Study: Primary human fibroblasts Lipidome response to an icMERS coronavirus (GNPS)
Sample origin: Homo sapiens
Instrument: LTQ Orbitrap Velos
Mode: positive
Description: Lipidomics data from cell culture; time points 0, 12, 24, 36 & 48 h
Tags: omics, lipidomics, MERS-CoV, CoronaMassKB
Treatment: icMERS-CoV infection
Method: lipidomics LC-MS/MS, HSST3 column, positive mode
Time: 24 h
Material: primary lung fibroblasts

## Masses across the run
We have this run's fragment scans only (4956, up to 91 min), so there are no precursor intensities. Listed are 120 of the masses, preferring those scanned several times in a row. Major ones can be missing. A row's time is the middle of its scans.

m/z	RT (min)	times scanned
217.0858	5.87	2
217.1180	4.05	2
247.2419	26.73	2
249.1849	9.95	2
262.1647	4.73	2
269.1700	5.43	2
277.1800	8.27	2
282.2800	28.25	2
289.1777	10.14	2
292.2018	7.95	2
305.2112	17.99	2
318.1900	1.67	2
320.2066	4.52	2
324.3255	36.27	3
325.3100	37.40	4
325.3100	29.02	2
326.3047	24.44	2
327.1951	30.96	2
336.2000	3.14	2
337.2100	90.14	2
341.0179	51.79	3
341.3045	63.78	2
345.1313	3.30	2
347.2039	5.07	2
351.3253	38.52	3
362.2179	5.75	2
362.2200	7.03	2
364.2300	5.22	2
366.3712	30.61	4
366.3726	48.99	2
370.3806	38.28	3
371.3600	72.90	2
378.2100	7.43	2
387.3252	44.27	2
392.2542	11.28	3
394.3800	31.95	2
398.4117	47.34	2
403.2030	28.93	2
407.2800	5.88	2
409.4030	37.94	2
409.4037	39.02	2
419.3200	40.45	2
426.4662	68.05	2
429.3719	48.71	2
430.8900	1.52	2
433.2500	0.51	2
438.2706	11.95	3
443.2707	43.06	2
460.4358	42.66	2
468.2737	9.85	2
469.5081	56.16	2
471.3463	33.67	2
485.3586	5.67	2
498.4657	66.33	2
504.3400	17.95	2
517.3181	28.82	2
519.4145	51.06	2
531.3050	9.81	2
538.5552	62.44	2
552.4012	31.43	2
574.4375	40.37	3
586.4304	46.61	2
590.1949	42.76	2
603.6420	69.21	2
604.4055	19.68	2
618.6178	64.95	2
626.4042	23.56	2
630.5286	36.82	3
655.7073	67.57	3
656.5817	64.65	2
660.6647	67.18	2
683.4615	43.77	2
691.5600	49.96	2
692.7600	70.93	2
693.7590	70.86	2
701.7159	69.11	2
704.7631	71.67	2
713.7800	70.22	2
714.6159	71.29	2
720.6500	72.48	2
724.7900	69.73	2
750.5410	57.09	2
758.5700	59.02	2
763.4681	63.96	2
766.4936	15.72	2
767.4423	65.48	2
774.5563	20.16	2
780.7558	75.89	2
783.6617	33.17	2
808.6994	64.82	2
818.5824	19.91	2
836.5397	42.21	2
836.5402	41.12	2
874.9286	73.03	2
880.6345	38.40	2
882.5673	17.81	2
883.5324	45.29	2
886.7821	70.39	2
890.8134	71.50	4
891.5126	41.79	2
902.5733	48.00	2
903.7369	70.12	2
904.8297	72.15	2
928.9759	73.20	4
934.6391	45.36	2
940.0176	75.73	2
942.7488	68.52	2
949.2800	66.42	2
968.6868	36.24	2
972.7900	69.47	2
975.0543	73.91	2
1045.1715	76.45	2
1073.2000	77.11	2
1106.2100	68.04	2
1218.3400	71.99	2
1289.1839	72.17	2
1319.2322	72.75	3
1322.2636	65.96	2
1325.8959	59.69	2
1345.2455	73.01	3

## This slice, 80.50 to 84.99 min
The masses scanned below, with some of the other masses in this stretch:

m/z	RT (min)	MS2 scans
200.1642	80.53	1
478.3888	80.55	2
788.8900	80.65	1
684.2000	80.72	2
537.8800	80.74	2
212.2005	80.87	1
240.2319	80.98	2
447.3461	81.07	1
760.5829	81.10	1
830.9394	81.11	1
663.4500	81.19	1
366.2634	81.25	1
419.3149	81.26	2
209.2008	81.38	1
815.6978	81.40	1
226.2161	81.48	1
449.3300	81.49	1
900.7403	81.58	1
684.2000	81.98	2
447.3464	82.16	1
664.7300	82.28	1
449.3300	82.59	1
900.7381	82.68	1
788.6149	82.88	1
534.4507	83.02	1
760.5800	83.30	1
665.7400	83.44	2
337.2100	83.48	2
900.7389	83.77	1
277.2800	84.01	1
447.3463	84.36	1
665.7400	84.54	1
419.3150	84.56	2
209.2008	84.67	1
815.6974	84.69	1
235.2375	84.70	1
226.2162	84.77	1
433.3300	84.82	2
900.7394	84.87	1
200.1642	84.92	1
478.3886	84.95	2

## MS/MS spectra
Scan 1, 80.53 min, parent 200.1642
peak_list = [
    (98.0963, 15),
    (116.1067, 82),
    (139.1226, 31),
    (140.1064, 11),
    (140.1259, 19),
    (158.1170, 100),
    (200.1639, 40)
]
Likely formula C11H21NO2 ([M+H]+, ion C11H22NO2+).
Peak formulas, by exact mass:
98.0963: C6H12N+
116.1067: C6H14NO+ loss of C5H8O
140.1064: C8H14NO+ loss of C3H8O
158.1170: C8H16NO2+ loss of C3H6
200.1639: C11H22NO2+ (precursor)

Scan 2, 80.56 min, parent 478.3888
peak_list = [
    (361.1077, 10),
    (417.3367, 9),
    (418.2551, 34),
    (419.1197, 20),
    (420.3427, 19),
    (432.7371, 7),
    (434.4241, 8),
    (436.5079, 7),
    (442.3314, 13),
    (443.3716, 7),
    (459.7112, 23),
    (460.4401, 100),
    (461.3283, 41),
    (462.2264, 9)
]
Ion formula probably C29H52NO4+. Some main peaks are unassigned, so the spectrum may be mixed.

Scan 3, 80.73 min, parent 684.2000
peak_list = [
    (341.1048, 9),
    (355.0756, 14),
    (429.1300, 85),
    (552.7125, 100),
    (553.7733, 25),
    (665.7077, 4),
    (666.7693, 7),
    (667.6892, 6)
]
Likely siloxane background ion. This scan alone may not settle the call.

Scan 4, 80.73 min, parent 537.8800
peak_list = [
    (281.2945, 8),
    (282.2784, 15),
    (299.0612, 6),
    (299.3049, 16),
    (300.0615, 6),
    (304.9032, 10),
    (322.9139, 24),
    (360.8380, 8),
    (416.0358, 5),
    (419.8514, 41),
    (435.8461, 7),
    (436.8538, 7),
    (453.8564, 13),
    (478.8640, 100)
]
Likely inorganic or metal-containing ion.

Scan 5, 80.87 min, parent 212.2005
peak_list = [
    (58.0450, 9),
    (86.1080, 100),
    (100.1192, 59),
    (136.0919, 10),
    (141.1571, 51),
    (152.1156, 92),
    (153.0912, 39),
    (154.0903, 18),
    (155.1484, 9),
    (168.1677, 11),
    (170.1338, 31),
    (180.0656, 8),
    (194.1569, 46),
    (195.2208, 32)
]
Ion formula probably C13H26NO+. Some main peaks are unassigned, so the spectrum may be mixed.

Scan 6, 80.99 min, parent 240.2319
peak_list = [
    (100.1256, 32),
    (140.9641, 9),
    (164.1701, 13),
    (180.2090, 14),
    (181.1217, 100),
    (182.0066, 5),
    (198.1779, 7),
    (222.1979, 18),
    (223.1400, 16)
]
Ion formula probably C15H30NO+. This scan alone may not settle the call. Some main peaks are unassigned, so the spectrum may be mixed.

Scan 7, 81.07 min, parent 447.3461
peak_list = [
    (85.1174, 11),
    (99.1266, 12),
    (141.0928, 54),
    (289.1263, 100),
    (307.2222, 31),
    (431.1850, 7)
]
Ion formula probably C28H47O4+. Some main peaks are unassigned, so the spectrum may be mixed.

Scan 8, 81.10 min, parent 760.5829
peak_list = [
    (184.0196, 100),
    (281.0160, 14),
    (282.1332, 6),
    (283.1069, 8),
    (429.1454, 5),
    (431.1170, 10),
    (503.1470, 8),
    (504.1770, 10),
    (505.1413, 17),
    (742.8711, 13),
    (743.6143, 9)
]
Ion formula probably C42H83NO8P+.

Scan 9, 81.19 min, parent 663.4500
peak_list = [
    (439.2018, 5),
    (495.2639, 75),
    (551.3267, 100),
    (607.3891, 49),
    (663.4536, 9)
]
Likely Tris(2,4-di-tert-butylphenyl)phosphate, CC(C)(C)c1ccc(OP(=O)(Oc2ccc(C(C)(C)C)cc2C(C)(C)C)Oc2ccc(C(C)(C)C)cc2C(C)(C)C)c(C(C)(C)C)c1 or a close isomer (C42H63O4P, [M+H]+). Class: Organic phosphoric acids and derivatives.
Possible structures for C42H63O4P [M+H]+ (probability):
Tris(2,4-di-tert-butylphenyl)phosphate, CC(C)(C)c1ccc(OP(=O)(Oc2ccc(C(C)(C)C)cc2C(C)(C)C)Oc2ccc(C(C)(C)C)cc2C(C)(C)C)c(C(C)(C)C)c1: 49%
tris(3,5-ditert-butylphenyl) phosphate, CC(C)(C)c1cc(OP(=O)(Oc2cc(C(C)(C)C)cc(C(C)(C)C)c2)Oc2cc(C(C)(C)C)cc(C(C)(C)C)c2)cc(C(C)(C)C)c1: 4%
other: 47%
Peak formulas, by exact mass:
439.2018: C26H32O4P+
495.2639: C30H40O4P+
551.3267: C34H48O4P+
607.3891: C38H56O4P+ loss of C4H8
663.4536: C42H64O4P+ (precursor)

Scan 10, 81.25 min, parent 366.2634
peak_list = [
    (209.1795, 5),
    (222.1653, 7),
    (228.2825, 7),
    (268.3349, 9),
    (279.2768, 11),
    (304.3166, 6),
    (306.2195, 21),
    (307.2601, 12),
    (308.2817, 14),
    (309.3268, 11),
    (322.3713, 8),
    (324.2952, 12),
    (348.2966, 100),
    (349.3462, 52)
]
Ion formula probably C21H36NO4+. Some main peaks are unassigned, so the spectrum may be mixed.

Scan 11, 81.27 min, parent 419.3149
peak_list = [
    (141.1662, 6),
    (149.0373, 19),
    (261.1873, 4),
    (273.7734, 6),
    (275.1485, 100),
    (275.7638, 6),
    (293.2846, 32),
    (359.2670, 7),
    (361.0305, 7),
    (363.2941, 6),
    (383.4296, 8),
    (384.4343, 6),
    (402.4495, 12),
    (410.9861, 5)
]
Ion formula probably C26H43O4+.

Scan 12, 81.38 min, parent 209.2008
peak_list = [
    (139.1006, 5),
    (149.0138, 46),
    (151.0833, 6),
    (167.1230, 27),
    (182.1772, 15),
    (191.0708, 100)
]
The ion is C13H25N2+. This scan alone may not settle the call. Some main peaks are unassigned, so the spectrum may be mixed.

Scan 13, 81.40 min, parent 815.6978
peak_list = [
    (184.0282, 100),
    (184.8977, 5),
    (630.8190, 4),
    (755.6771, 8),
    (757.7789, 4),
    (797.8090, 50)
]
A weak lead: SM 42:1;O2, C47H95N2O6P, [M+H]+.
Peak formulas, by exact mass:
184.0282: C8H9O3P+•
755.6771: C45H92N2O4P+ loss of C2H4O2

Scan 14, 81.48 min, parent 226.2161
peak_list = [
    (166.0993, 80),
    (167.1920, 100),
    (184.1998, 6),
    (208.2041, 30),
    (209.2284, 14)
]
Ion formula probably C14H28NO+. This scan alone may not settle the call. Some main peaks are unassigned, so the spectrum may be mixed.

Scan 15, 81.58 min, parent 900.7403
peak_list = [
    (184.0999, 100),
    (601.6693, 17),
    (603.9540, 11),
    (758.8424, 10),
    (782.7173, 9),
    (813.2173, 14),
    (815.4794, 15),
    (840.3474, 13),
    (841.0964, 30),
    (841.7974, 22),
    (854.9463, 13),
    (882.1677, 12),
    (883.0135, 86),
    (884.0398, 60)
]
Ion formula probably C52H103NO8P+.

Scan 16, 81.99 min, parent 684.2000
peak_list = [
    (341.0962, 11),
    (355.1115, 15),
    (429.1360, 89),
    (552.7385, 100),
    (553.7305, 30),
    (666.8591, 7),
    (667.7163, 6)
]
Likely siloxane background ion. This scan alone may not settle the call.

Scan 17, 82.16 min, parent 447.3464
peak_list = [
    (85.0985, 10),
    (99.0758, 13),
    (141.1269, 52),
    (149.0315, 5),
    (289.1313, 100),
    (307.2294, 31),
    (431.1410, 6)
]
Ion formula probably C28H47O4+. Some main peaks are unassigned, so the spectrum may be mixed.

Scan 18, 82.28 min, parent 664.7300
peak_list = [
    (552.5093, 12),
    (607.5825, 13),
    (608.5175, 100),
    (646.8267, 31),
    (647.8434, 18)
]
Likely inorganic or metal-containing ion.

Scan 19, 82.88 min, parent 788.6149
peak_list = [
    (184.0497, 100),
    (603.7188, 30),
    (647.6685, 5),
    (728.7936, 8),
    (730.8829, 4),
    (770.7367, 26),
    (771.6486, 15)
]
Ion formula probably C44H87NO8P+. Class: Glycerophospholipids.

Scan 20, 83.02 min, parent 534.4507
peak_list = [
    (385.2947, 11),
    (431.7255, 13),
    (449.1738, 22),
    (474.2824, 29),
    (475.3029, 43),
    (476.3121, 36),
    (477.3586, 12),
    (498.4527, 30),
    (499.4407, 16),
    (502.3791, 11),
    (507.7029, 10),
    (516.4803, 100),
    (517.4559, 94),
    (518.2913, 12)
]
Ion formula probably C33H60NO4+.

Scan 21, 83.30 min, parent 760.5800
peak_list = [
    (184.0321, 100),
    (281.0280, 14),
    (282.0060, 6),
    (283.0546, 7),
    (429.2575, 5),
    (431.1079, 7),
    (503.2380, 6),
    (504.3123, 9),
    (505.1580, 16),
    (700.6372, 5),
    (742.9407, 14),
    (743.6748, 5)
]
Ion formula probably C42H83NO8P+. This scan alone may not settle the call.

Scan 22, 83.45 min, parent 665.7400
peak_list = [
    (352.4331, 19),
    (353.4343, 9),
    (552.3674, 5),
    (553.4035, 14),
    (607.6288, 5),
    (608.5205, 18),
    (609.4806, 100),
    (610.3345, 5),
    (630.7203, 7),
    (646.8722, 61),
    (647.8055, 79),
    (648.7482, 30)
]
Likely inorganic or metal-containing ion. This scan alone may not settle the call.

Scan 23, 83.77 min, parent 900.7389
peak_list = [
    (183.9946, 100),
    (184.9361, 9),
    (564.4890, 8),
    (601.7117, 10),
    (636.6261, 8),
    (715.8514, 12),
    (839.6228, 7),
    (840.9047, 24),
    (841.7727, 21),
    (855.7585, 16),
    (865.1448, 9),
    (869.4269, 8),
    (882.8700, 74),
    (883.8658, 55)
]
A weak lead: PC 44:1, C52H103NO8P, [M]+.

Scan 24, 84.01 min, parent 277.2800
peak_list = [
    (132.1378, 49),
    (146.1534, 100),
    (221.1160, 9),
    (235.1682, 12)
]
No confident formula. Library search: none.

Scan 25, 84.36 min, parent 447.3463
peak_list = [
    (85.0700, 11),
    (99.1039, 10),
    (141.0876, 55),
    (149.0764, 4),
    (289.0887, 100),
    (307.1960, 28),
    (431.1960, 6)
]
Ion formula probably C28H47O4+. Some main peaks are unassigned, so the spectrum may be mixed.

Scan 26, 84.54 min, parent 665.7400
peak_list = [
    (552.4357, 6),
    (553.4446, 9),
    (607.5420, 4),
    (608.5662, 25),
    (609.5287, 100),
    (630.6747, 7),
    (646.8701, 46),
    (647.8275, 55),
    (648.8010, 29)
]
Likely inorganic or metal-containing ion.

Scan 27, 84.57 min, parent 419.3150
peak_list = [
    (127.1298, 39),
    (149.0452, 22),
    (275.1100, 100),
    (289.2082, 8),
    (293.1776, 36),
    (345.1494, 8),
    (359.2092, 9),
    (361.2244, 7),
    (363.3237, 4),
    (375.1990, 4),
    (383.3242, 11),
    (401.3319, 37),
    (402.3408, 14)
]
Ion formula probably C26H43O4+. This scan alone may not settle the call. Some main peaks are unassigned, so the spectrum may be mixed.

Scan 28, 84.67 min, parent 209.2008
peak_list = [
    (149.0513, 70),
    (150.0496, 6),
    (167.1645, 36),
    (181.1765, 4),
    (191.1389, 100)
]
The ion is C13H25N2+. This scan alone may not settle the call. Some main peaks are unassigned, so the spectrum may be mixed.

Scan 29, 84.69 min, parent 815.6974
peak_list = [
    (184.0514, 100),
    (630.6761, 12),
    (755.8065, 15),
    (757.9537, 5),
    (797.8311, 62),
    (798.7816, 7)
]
Ion formula probably C47H96N2O6P+.

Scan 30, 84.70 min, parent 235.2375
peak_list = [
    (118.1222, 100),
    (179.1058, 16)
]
Ion formula probably C12H31N2O2+. The call may need more than this one scan.
Peak formulas, by exact mass:
118.1222: C6H16NO+

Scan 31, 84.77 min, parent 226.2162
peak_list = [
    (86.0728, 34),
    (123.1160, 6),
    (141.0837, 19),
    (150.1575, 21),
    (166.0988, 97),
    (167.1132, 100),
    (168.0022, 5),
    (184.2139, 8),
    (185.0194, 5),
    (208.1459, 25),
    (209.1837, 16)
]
Ion formula probably C14H28NO+. This scan alone may not settle the call. Some main peaks are unassigned, so the spectrum may be mixed.

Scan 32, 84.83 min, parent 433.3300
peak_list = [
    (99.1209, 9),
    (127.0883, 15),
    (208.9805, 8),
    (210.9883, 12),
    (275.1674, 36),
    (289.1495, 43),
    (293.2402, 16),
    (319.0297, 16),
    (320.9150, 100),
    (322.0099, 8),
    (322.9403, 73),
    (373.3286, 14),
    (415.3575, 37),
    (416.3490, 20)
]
Ion formula probably C27H45O4+. Some main peaks are unassigned, so the spectrum may be mixed.

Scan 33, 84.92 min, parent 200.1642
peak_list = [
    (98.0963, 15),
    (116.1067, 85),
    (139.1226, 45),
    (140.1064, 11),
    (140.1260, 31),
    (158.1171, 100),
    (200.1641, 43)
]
Likely formula C11H21NO2 ([M+H]+, ion C11H22NO2+).
Peak formulas, by exact mass:
98.0963: C6H12N+
116.1067: C6H14NO+ loss of C5H8O
140.1064: C8H14NO+ loss of C3H8O
158.1171: C8H16NO2+ loss of C3H6
200.1641: C11H22NO2+ (precursor)

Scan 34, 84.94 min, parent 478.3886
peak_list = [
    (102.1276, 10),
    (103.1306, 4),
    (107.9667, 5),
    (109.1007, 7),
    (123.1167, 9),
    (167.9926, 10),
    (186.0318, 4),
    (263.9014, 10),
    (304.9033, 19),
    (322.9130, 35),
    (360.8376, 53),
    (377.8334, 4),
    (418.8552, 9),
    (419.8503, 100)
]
Ion formula probably C29H52NO4+. This scan alone may not settle the call. Some main peaks are unassigned, so the spectrum may be mixed.

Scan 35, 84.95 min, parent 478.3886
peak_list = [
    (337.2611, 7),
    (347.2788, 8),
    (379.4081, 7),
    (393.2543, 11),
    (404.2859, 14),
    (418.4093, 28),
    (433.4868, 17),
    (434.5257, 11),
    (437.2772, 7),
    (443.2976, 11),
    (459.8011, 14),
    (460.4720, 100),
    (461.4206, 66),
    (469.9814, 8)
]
Ion formula probably C29H52NO4+. This scan alone may not settle the call. Some main peaks are unassigned, so the spectrum may be mixed.

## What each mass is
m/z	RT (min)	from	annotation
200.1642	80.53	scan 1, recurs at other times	probably C11H21NO2 [M+H]+ (perhaps background, or a peak's tail)
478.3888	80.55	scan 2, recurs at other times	tentatively C29H52NO4+ (the spectrum may be mixed) (perhaps background, or a peak's tail)
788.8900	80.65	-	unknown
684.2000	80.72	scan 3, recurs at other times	probably a siloxane background ion (perhaps background, or a peak's tail)
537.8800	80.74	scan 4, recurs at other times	probably an inorganic or metal-containing ion (perhaps background, or a peak's tail)
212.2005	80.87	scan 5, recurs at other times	tentatively C13H26NO+ (the spectrum may be mixed) (perhaps background, or a peak's tail)
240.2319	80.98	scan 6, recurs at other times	tentatively C15H30NO+ (the spectrum may be mixed) (perhaps background, or a peak's tail)
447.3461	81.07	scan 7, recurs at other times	tentatively C28H47O4+ (the spectrum may be mixed) (perhaps background, or a peak's tail)
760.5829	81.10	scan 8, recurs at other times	tentatively C42H83NO8P+ (perhaps background, or a peak's tail)
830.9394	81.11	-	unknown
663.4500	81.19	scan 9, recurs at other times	likely Tris(2,4-di-tert-butylphenyl)phosphate or an isomer, C42H63O4P [M+H]+, usually a lab contaminant (perhaps background, or a peak's tail)
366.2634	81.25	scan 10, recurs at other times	tentatively C21H36NO4+ (the spectrum may be mixed) (perhaps background, or a peak's tail)
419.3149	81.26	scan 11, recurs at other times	tentatively C26H43O4+ (perhaps background, or a peak's tail)
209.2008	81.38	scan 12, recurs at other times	probably C13H25N2+ (the spectrum may be mixed) (perhaps background, or a peak's tail)
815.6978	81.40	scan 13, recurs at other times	tentatively SM 42:1;O2, C47H95N2O6P [M+H]+ (perhaps background, or a peak's tail)
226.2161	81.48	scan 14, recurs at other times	tentatively C14H28NO+ (the spectrum may be mixed) (perhaps background, or a peak's tail)
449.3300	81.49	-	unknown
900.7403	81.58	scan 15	tentatively C52H103NO8P+
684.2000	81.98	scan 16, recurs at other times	probably a siloxane background ion (perhaps background, or a peak's tail)
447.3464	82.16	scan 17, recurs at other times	tentatively C28H47O4+ (the spectrum may be mixed) (perhaps background, or a peak's tail)
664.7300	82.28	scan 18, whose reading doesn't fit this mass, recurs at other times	unknown (perhaps background, or a peak's tail)
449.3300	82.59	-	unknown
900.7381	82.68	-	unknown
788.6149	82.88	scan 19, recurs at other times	tentatively C44H87NO8P+ (perhaps background, or a peak's tail)
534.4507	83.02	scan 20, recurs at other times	tentatively C33H60NO4+ (perhaps background, or a peak's tail)
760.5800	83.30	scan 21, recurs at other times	tentatively C42H83NO8P+ (perhaps background, or a peak's tail)
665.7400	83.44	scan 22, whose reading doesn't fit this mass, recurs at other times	unknown (perhaps background, or a peak's tail)
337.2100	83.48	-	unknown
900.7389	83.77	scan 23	tentatively PC 44:1, C52H103NO8P [M]+
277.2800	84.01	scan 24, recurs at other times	unknown (perhaps background, or a peak's tail)
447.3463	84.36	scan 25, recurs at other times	tentatively C28H47O4+ (the spectrum may be mixed) (perhaps background, or a peak's tail)
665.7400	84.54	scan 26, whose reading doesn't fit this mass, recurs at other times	unknown (perhaps background, or a peak's tail)
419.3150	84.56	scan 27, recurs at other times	tentatively C26H43O4+ (the spectrum may be mixed) (perhaps background, or a peak's tail)
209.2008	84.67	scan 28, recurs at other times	probably C13H25N2+ (the spectrum may be mixed) (perhaps background, or a peak's tail)
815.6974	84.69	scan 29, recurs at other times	tentatively C47H96N2O6P+ (perhaps background, or a peak's tail)
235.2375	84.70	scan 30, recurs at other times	tentatively C12H31N2O2+ (perhaps background, or a peak's tail)
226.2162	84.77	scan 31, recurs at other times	tentatively C14H28NO+ (the spectrum may be mixed) (perhaps background, or a peak's tail)
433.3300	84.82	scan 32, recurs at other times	tentatively C27H45O4+ (the spectrum may be mixed) (perhaps background, or a peak's tail)
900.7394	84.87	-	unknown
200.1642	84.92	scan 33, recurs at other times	probably C11H21NO2 [M+H]+ (perhaps background, or a peak's tail)
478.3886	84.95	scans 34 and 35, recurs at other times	tentatively C29H52NO4+ (the spectrum may be mixed) (perhaps background, or a peak's tail)